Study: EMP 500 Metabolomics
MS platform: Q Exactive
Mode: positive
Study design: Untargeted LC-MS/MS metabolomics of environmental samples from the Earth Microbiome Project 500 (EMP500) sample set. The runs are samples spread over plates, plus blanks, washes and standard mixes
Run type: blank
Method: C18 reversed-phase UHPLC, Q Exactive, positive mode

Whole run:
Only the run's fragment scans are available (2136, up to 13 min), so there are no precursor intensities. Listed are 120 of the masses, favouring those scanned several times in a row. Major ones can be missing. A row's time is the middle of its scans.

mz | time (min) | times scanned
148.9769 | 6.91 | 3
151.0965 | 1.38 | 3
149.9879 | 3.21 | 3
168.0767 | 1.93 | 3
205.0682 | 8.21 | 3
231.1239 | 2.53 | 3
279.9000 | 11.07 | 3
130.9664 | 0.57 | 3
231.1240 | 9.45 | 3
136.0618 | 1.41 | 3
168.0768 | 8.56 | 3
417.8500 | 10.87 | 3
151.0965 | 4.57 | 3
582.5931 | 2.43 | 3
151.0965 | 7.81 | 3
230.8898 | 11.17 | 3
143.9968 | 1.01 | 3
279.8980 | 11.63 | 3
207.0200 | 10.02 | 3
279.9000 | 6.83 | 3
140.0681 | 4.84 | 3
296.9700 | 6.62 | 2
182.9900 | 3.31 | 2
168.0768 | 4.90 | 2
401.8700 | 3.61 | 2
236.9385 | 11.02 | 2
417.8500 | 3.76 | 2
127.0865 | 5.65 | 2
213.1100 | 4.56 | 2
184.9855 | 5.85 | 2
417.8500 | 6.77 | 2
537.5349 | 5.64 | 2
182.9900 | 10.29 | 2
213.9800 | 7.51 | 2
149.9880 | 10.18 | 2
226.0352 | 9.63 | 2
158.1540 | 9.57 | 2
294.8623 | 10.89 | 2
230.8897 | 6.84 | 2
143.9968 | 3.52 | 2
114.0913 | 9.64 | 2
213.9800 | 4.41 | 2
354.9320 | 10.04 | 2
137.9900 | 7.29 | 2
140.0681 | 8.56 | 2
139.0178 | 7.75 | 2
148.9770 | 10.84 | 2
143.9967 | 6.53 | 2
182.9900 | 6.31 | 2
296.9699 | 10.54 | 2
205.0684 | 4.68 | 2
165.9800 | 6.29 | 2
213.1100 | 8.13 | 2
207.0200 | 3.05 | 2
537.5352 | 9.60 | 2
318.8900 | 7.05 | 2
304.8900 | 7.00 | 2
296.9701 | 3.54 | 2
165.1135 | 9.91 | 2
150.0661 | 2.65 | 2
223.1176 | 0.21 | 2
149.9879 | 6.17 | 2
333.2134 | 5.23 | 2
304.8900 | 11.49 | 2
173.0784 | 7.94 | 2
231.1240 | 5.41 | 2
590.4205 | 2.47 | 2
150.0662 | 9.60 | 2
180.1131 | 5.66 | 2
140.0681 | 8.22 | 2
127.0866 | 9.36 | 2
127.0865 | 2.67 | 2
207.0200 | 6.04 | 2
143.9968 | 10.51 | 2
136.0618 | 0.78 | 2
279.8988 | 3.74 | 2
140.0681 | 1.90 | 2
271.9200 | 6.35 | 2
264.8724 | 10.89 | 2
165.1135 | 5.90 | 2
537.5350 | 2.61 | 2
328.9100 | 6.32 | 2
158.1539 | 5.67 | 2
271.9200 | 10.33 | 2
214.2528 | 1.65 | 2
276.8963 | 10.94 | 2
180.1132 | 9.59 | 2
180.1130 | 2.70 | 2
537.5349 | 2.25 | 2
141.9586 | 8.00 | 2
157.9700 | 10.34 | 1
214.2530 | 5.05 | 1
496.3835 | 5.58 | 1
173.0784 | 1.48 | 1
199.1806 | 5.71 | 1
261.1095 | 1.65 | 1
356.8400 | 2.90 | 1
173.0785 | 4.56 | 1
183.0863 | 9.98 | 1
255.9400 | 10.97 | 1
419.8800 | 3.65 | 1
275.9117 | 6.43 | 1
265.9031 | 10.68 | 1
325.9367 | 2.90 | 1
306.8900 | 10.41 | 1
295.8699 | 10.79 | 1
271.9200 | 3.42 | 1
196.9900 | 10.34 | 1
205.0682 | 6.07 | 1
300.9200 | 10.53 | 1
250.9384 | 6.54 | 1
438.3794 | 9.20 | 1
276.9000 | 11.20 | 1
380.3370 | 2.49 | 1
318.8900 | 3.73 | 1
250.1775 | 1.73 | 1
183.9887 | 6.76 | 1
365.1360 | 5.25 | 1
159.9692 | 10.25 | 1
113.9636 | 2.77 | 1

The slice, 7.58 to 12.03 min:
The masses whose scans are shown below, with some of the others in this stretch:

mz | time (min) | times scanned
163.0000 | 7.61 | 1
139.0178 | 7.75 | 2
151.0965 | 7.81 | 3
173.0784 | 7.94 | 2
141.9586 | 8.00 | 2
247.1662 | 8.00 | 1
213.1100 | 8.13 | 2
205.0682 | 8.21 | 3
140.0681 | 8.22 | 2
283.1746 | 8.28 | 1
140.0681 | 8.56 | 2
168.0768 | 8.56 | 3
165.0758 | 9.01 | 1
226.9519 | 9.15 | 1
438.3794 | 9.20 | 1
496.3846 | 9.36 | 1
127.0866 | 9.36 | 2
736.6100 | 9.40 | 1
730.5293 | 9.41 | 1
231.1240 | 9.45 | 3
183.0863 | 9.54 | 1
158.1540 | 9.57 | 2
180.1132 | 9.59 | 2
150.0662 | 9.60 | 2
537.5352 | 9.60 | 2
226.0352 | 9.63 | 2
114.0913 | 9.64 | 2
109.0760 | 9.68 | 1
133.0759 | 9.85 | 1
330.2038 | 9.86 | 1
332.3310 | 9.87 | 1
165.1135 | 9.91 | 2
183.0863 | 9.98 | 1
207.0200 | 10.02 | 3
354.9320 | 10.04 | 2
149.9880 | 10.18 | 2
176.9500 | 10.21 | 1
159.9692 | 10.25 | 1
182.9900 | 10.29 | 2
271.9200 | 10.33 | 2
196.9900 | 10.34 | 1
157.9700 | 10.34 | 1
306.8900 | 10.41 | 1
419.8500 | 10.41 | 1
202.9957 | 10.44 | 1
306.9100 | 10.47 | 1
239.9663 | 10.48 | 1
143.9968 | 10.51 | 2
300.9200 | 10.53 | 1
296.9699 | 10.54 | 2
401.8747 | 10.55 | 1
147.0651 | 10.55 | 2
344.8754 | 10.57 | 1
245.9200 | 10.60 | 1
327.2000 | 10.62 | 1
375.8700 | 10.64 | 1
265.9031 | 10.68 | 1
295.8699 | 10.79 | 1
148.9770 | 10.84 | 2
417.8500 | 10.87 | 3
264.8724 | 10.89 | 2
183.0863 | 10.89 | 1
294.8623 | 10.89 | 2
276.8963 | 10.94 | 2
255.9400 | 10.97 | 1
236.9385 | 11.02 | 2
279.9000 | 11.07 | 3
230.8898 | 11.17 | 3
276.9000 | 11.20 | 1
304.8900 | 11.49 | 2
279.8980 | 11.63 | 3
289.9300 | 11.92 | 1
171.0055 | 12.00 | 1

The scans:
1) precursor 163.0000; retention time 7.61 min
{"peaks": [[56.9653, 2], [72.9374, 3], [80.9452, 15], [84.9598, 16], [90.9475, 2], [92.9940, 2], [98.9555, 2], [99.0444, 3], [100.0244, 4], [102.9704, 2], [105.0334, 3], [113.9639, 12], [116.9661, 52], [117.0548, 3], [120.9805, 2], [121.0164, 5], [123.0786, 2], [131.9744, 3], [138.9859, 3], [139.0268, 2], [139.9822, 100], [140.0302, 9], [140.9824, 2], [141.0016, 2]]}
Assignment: Reads as inorganic or metal-containing ion.

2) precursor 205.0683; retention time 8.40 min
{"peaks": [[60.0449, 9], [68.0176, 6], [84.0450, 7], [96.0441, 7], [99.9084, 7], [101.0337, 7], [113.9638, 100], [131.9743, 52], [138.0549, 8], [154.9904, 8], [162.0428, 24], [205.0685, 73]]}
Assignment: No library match. No formula scored well. Low-mass fragments fit 138.0549 C7H8NO2+, 96.0441 C5H6NO+, 84.0450 C4H6NO+, 60.0449 C2H6NO+.

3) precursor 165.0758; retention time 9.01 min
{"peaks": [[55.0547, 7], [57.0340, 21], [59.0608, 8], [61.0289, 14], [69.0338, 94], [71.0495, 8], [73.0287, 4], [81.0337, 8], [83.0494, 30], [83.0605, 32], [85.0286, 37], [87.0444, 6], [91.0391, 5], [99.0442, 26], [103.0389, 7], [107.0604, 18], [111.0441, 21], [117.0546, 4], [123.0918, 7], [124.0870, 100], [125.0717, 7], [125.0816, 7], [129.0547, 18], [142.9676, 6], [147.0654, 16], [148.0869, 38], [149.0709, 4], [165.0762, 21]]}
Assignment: Ion C6H13O5+, likely [M+H]+ of C6H12O5; structure open. Likely class: Organooxygen compounds.
Chance of each structure: 1,5-anhydro-glucitol, OCC1OCC(O)C(O)C1O as [M+H]+, p=6% | 2-[(1R)-1,2-dihydroxyethyl]oxolane-3,4-diol, OCC(O)C1OCC(O)C1O as [M+H]+, p=5% | Mannitol, OCC(O)C(O)C(O)C(O)CO as [M+H-H2O]+, p=4% | Arabino-2-deoxyhexose, OCC1OC(O)CC(O)C1O as [M+H]+, p=4% | something else, p=81%

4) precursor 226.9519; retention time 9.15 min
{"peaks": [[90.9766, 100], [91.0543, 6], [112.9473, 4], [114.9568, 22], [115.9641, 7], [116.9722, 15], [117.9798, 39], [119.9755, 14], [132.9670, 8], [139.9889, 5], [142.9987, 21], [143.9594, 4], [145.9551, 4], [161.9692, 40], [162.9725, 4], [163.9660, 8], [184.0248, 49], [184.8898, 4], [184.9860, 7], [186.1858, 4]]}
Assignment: Reads as salt cluster ion.

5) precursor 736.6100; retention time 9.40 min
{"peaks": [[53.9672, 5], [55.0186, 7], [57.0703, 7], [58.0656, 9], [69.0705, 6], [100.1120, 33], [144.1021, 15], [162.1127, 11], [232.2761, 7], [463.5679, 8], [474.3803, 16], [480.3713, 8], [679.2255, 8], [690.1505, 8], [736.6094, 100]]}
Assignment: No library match. Candidate ion formulas, none certain: C44H82NO7+ 0.32. Low-mass fragments fit 162.1127 C7H16NO3+, 144.1021 C7H14NO2+, 100.1120 C6H14N+, 58.0656 C3H8N+, 57.0703 C4H9+.

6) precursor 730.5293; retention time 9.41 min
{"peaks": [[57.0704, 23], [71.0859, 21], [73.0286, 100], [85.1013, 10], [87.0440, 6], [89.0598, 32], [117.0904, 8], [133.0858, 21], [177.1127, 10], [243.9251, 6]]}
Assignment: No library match. Candidate ion formulas, none certain: C40H76NO8S+ 0.75. The first would be C40H75NO8S as [M+H]+. Low-mass fragments fit 133.0858 C6H13O3+, 89.0598 C4H9O2+, 73.0286 C3H5O2+, 71.0859 C5H11+, 57.0704 C4H9+. Commonly read as 133.0858 (polyethylene glycol unit), 89.0598 (polyethylene glycol unit), though other structures fit.

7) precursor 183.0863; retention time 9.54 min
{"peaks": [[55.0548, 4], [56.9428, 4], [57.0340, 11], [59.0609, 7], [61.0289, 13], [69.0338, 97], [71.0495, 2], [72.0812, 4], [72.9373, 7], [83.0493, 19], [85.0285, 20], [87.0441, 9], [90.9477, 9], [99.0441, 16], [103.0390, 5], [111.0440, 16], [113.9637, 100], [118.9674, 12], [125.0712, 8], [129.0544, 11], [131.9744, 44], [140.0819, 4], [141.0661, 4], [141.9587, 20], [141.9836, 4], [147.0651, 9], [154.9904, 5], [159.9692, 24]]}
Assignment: [M+H]+ of C6H14O6; a weak lead is Mannitol, OCC(O)C(O)C(O)C(O)CO or something close to it.

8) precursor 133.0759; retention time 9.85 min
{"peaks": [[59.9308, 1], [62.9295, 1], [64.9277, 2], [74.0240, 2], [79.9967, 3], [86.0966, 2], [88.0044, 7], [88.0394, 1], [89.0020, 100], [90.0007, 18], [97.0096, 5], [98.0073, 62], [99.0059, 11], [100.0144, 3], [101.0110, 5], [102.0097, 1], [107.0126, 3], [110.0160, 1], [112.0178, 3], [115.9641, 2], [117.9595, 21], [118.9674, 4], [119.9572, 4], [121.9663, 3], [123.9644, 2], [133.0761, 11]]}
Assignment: Composition C8H9N2+; not identified further. This ion alone may not settle the call. Much of the strong signal is not assigned to this ion.

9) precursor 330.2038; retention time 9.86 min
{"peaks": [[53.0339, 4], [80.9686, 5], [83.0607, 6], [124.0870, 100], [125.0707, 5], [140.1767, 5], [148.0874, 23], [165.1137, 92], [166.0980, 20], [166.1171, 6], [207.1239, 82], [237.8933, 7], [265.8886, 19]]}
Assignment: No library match. Candidate ion formulas, none certain: C16H24N7O+ 0.20. Low-mass fragments fit 166.0980 C8H12N3O+, 165.1137 C8H13N4+, 124.0870 C6H10N3+, 83.0607 C4H7N2+.

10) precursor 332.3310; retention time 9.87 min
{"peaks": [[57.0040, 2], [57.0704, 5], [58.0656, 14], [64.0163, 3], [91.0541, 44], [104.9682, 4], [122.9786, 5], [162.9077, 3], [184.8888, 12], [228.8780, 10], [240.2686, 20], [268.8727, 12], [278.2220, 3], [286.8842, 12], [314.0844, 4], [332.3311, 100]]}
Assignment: Benzyl-dimethyl-tetradecylammonium, CCCCCCCCCCCCCC[N+](C)(C)Cc1ccccc1 or a close isomer (C23H42N, [M]+). Likely class: Benzene and substituted derivatives. This scan alone may not settle the call.

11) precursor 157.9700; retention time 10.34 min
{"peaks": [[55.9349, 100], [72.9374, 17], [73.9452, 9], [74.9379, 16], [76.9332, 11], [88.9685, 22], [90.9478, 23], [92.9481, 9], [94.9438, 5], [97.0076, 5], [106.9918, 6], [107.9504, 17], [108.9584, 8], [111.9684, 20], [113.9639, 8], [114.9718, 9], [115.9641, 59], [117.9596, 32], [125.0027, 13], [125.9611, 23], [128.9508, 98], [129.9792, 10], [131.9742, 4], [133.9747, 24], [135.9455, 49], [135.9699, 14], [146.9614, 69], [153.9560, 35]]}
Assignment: Reads as inorganic or metal-containing ion.

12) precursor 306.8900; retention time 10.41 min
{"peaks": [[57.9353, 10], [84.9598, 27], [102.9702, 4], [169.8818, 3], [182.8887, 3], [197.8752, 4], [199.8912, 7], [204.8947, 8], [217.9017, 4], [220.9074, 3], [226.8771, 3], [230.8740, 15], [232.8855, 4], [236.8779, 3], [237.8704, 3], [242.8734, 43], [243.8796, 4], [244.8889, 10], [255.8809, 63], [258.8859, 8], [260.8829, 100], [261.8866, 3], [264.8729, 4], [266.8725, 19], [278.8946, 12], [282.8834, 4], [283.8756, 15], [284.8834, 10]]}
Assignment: Reads as inorganic or metal-containing ion.

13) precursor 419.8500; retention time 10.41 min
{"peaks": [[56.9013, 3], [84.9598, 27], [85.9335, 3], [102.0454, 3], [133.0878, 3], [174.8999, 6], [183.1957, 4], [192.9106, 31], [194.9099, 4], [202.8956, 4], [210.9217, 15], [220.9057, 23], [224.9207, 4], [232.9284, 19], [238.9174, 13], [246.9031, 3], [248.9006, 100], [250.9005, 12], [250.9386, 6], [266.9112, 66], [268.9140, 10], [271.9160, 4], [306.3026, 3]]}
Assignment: Reads as inorganic or metal-containing ion.

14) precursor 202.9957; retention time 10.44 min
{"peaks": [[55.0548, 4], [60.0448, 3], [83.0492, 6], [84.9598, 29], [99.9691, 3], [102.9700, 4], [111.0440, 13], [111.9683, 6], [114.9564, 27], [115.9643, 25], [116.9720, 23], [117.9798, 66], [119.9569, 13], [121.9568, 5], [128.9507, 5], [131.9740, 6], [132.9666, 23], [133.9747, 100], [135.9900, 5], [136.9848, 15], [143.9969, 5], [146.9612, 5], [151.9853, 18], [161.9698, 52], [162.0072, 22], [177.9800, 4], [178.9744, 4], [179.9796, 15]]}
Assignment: Reads as inorganic or metal-containing ion.

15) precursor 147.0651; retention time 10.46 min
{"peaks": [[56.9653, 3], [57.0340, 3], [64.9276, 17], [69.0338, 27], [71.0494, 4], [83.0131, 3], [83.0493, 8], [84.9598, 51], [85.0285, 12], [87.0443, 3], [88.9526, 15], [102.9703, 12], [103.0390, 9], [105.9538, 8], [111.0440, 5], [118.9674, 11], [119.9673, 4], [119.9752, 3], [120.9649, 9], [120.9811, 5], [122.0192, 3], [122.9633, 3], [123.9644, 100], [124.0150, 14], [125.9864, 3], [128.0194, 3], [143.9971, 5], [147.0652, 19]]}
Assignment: Composition C6H11O4+; not identified further. This ion alone may not settle the call. Much of the strong signal is not assigned to this ion.

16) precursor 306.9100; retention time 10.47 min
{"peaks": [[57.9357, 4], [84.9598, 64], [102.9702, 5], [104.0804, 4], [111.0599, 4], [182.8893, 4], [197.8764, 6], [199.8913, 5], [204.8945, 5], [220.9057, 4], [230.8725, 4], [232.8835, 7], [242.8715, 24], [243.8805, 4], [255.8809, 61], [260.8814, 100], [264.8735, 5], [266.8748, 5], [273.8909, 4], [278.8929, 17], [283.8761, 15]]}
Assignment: Reads as inorganic or metal-containing ion.

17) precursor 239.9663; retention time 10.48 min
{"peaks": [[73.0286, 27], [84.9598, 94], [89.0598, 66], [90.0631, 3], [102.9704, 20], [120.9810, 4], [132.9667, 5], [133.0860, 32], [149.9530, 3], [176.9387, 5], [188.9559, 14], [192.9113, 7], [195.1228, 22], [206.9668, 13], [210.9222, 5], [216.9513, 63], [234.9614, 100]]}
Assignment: Likely calcium adduct ion: CaC3H6NO9+.

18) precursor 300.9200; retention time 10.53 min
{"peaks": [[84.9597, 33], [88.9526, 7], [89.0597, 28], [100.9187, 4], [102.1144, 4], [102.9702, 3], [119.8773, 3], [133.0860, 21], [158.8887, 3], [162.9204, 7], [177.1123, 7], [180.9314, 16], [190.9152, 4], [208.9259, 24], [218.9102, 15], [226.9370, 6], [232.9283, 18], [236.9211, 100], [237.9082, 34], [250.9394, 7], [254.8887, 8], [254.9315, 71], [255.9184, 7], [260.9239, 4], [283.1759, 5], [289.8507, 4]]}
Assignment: Reads as inorganic or metal-containing ion.

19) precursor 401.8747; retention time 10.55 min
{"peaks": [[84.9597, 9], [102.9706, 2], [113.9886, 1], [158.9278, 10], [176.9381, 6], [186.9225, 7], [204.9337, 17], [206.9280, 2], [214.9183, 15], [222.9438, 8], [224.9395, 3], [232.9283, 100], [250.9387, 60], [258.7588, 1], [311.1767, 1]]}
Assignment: Reads as inorganic or metal-containing ion.

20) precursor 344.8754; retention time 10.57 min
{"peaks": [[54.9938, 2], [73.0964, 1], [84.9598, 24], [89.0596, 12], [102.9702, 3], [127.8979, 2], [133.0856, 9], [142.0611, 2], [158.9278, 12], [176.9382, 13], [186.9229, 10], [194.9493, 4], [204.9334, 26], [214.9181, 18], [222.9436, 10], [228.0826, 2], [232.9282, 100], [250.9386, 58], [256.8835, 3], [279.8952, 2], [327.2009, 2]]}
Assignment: Reads as inorganic or metal-containing ion.

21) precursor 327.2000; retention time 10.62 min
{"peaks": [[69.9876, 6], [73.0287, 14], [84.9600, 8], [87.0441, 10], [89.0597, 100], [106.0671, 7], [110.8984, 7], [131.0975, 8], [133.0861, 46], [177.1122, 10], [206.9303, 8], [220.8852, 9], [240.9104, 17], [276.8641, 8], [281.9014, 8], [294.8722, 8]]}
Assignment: Best ion formula, uncertain: C14H31O8+. The call may need more than this one scan.
Chance of each structure for C14H30O8 [M+H]+: heptaethylene glycol, OCCOCCOCCOCCOCCOCCOCCO, p=40% | something else, p=60%

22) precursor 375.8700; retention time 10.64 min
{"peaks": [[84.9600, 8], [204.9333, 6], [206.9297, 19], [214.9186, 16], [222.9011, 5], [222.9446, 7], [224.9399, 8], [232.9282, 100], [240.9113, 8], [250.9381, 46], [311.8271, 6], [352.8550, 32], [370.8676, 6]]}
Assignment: Reads as inorganic or metal-containing ion.

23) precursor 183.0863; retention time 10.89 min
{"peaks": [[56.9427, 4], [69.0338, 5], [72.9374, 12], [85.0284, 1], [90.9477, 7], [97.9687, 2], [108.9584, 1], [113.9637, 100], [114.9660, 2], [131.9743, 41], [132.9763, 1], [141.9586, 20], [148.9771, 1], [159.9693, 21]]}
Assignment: Composition C6H15O6+; not identified further. Much of the strong signal is not assigned to this ion.

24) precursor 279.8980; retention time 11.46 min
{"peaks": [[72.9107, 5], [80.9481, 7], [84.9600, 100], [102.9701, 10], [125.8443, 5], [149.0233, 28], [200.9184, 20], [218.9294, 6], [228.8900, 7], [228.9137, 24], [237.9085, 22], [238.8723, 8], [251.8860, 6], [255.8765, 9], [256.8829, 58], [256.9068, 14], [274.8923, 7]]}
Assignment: Reads as inorganic or metal-containing ion.

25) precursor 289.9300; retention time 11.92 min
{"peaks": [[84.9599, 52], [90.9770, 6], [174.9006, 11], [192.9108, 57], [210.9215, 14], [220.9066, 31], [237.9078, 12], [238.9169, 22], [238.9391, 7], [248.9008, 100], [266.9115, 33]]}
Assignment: Reads as inorganic or metal-containing ion.

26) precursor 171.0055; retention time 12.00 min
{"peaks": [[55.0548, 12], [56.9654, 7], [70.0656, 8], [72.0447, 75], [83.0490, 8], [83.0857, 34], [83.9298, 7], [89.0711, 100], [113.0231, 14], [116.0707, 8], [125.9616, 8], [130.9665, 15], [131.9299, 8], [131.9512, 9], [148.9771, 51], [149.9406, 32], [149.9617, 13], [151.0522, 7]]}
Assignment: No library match. No formula scored well.

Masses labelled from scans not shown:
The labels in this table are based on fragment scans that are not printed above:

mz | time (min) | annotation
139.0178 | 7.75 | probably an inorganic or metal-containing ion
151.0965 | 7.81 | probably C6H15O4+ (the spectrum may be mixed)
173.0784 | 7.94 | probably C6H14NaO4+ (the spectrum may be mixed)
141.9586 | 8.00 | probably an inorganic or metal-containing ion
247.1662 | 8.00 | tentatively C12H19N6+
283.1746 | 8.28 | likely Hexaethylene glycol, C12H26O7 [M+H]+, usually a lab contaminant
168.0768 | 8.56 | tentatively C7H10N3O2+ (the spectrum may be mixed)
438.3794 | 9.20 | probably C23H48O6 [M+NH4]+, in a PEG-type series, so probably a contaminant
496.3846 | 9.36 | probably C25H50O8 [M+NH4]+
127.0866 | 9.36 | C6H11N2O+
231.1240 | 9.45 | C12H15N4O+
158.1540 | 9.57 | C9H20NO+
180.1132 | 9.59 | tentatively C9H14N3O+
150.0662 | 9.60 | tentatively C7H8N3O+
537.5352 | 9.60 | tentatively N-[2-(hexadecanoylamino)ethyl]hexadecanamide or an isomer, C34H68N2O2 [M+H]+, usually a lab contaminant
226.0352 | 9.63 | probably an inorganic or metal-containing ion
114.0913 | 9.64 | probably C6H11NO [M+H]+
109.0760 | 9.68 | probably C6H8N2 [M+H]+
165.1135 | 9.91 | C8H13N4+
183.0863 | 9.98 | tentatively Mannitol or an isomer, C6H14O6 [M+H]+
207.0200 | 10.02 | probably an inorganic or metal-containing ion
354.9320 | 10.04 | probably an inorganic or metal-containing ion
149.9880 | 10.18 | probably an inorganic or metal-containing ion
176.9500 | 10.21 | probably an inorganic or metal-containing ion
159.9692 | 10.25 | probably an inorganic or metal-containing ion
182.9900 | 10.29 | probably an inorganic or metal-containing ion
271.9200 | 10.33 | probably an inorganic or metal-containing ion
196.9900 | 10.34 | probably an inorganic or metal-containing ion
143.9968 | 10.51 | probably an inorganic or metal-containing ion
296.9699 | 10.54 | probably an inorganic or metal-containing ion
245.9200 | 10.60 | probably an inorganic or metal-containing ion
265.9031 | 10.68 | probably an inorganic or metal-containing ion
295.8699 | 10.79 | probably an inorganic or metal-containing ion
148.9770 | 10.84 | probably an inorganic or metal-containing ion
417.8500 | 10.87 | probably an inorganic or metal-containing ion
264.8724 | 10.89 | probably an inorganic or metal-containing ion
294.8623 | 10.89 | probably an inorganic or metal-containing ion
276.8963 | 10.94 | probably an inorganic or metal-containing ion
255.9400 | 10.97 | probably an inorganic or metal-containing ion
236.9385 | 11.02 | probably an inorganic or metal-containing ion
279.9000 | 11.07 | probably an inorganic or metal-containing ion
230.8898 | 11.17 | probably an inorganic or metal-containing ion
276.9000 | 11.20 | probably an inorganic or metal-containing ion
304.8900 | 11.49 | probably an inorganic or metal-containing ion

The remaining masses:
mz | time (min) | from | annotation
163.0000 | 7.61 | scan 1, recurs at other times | probably an inorganic or metal-containing ion (perhaps background, or a peak's tail)
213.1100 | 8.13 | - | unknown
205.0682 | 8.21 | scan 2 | unknown
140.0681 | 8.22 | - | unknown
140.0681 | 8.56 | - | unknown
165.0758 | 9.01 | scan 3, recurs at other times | probably C6H12O5 [M+H]+ (perhaps background, or a peak's tail)
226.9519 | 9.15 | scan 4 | probably a salt cluster ion
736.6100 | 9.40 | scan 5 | unknown
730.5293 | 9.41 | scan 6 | unknown
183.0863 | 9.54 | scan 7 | tentatively Mannitol or an isomer, C6H14O6 [M+H]+
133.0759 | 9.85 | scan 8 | probably C8H9N2+ (the spectrum may be mixed)
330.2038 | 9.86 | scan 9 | unknown
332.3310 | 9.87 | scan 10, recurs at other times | likely Benzyl-dimethyl-tetradecylammonium or an isomer, C23H42N [M]+, usually a lab contaminant (perhaps background, or a peak's tail)
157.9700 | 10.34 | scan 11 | probably an inorganic or metal-containing ion
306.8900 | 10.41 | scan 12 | probably an inorganic or metal-containing ion
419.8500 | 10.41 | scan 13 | probably an inorganic or metal-containing ion
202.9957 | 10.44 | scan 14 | probably an inorganic or metal-containing ion
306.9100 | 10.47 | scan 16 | probably an inorganic or metal-containing ion
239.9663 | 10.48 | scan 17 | probably a calcium adduct ion
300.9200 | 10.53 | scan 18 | probably an inorganic or metal-containing ion
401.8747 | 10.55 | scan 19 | probably an inorganic or metal-containing ion
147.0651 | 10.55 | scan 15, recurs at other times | probably C6H11O4+ (the spectrum may be mixed) (perhaps background, or a peak's tail)
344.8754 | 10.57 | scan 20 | probably an inorganic or metal-containing ion
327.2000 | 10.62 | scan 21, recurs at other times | tentatively C14H31O8+ (perhaps background, or a peak's tail)
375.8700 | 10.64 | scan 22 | probably an inorganic or metal-containing ion
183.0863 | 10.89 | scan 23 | probably C6H15O6+ (the spectrum may be mixed)
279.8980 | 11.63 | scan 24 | probably an inorganic or metal-containing ion
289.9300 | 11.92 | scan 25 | probably an inorganic or metal-containing ion
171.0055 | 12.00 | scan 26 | unknown